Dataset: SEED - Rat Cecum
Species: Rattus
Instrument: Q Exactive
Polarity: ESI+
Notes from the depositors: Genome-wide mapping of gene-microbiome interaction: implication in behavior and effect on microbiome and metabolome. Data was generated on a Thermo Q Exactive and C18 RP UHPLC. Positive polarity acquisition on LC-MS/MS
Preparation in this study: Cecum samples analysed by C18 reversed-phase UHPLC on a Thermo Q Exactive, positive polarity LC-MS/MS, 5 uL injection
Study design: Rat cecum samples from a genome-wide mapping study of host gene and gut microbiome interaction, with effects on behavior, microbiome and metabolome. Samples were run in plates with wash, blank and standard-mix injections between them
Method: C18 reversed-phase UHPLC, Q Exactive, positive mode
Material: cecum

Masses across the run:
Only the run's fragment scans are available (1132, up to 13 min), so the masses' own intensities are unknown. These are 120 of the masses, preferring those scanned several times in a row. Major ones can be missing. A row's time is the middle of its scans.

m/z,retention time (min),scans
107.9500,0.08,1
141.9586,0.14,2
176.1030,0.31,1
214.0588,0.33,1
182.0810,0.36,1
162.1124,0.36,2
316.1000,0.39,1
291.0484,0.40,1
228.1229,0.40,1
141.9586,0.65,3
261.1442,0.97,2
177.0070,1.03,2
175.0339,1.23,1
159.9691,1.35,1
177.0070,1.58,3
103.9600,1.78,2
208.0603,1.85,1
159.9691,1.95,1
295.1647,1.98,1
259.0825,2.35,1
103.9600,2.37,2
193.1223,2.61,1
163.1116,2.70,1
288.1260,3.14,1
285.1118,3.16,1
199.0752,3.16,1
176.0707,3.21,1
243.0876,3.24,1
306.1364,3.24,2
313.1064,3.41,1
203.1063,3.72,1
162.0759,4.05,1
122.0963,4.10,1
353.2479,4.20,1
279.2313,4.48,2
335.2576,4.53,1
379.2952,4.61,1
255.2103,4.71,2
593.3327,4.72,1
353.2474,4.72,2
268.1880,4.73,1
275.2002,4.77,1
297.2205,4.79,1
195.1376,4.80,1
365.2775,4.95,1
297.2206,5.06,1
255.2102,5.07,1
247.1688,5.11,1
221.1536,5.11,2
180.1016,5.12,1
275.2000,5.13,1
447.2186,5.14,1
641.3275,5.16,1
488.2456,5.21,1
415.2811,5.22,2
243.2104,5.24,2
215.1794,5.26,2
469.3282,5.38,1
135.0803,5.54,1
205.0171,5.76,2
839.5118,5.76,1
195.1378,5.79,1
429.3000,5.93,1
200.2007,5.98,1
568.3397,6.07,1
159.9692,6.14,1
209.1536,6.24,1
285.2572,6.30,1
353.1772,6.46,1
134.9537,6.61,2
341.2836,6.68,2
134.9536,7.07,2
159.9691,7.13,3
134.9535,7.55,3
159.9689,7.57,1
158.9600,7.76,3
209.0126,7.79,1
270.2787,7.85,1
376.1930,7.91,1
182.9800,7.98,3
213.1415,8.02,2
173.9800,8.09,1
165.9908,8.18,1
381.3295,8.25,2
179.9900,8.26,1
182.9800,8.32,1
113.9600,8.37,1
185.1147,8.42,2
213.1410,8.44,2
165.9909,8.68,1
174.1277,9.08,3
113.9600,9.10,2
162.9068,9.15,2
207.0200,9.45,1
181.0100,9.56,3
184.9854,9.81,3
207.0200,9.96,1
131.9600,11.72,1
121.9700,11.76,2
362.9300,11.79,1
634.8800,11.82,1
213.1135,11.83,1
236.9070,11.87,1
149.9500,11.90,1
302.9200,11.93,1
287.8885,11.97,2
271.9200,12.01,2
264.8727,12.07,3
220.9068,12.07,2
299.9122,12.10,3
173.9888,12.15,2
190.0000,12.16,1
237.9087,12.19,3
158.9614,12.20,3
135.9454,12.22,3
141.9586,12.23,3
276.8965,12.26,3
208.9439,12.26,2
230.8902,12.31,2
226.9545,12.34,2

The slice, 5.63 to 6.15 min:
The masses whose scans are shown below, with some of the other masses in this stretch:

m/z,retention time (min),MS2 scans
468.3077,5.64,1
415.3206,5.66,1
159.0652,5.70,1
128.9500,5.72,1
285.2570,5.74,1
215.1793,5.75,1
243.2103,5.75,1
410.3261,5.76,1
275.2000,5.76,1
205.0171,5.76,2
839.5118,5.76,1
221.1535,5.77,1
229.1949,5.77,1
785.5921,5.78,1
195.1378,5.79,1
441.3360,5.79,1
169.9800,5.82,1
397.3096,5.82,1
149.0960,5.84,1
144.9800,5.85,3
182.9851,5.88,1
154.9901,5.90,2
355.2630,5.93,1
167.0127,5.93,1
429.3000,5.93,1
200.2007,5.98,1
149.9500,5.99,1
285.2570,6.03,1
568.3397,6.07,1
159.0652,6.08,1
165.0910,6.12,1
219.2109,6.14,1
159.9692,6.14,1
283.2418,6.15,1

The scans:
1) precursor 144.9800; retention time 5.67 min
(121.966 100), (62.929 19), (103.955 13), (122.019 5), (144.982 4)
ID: Likely inorganic or metal-containing ion. A better scan would help confirm this. Confidence 0.78.

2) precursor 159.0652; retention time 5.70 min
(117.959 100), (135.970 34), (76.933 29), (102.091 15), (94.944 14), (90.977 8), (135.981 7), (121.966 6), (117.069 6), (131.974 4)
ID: Likely inorganic or metal-containing ion. Confidence 0.80.

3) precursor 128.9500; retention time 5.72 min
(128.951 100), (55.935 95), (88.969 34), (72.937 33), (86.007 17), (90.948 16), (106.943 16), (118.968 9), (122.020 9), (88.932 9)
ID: Likely inorganic or metal-containing ion. Confidence 0.80.

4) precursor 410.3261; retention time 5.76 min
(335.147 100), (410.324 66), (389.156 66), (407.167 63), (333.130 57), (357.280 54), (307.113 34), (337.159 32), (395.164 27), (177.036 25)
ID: Ion formula probably C24H44NO4+. Much of the strong signal is not assigned to this ion.

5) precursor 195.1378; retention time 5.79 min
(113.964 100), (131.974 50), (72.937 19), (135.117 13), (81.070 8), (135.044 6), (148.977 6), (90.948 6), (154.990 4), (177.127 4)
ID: C12H19O2+; most likely C12H18O2 as [M+H]+. No structure assigned. Much of the strong signal is not assigned to this ion.

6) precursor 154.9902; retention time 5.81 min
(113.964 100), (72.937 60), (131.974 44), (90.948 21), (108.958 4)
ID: Likely inorganic or metal-containing ion. Confidence 0.80.

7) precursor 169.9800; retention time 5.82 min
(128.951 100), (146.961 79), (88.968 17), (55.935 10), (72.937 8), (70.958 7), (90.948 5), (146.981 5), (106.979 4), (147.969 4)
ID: Likely inorganic or metal-containing ion. Confidence 0.80.

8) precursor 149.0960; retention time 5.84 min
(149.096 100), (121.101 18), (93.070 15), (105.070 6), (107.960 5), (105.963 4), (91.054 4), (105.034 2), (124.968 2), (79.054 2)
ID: C10H13O+; most likely C10H12O as [M+H]+. No structure assigned. Confidence 0.70.
Peak assignments:
- 79.054 = C6H7+ (C4H6O lost)
- 91.054 = C7H7+ (C3H6O lost)
- 93.070 = C7H9+ (C3H4O lost)
- 105.034 = C7H5O+ (C3H8 lost)
- 105.070 = C8H9+ (C2H4O lost)
- 121.101 = C9H13+ (CO lost)
- 149.096 = C10H13O+ (precursor)
Structure candidates for C10H12O [M+H]+, most likely first:
- Mesitaldehyde, Cc1cc(C)c(C=O)c(C)c1, p=0.11
- Cuminaldehyde, CC(C)c1ccc(C=O)cc1, p=0.03
- 2,4,5-trimethylbenzaldehyde, Cc1cc(C)c(C=O)cc1C, p=0.03
- not listed, p=0.83

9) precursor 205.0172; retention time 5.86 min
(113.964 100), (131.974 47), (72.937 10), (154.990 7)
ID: Likely inorganic or metal-containing ion. Confidence 0.80.

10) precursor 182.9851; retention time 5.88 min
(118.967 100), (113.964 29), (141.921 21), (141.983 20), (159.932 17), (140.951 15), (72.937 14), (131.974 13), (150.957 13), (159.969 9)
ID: Likely inorganic or metal-containing ion. Confidence 0.80.

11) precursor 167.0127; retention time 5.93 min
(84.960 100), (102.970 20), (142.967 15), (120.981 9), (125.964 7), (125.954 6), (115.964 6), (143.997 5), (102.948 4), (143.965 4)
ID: Likely inorganic or metal-containing ion. Confidence 0.80.

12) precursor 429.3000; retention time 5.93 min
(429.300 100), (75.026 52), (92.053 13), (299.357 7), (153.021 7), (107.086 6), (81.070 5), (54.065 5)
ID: No annotation.

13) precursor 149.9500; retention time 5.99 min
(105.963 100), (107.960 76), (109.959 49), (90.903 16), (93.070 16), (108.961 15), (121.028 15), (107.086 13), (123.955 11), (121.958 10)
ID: Likely inorganic or metal-containing ion. Confidence 0.80.

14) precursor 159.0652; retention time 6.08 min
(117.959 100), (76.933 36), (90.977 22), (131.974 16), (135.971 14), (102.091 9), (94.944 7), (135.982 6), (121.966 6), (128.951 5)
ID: Likely inorganic or metal-containing ion. Confidence 0.80.

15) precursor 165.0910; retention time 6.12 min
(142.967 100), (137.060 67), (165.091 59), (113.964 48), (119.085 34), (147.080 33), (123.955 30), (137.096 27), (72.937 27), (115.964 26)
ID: C10H13O2+; most likely C10H12O2 as [M+H]+. No structure assigned. Much of the strong signal is not assigned to this ion.

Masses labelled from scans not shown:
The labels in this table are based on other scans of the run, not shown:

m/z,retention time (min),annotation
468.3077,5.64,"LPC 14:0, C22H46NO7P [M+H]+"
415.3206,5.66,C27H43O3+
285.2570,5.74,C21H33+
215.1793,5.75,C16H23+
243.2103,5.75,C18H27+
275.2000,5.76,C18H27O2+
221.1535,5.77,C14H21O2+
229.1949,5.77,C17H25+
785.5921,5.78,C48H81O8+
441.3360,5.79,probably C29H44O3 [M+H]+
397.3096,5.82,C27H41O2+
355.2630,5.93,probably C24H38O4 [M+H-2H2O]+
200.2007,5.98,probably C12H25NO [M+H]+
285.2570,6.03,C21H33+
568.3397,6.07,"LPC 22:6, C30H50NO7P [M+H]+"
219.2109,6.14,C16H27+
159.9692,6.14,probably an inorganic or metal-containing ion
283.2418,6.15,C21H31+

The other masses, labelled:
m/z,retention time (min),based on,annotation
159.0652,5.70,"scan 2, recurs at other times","probably an inorganic or metal-containing ion (perhaps background, or a peak's tail)"
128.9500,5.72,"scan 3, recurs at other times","probably an inorganic or metal-containing ion (perhaps background, or a peak's tail)"
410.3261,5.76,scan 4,tentatively C24H44NO4+ (the spectrum may be mixed)
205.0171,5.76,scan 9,probably an inorganic or metal-containing ion
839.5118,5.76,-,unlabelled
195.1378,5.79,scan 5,probably C12H18O2 [M+H]+ (the spectrum may be mixed)
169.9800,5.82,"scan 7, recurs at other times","probably an inorganic or metal-containing ion (perhaps background, or a peak's tail)"
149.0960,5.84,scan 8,probably C10H12O [M+H]+
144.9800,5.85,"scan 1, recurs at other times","probably an inorganic or metal-containing ion (perhaps background, or a peak's tail)"
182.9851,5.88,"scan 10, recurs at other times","probably an inorganic or metal-containing ion (perhaps background, or a peak's tail)"
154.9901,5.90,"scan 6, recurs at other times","probably an inorganic or metal-containing ion (perhaps background, or a peak's tail)"
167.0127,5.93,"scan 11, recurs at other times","probably an inorganic or metal-containing ion (perhaps background, or a peak's tail)"
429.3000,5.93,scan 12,unlabelled
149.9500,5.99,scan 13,probably an inorganic or metal-containing ion
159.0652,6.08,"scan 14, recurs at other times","probably an inorganic or metal-containing ion (perhaps background, or a peak's tail)"
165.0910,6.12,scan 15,probably C10H12O2 [M+H]+ (the spectrum may be mixed)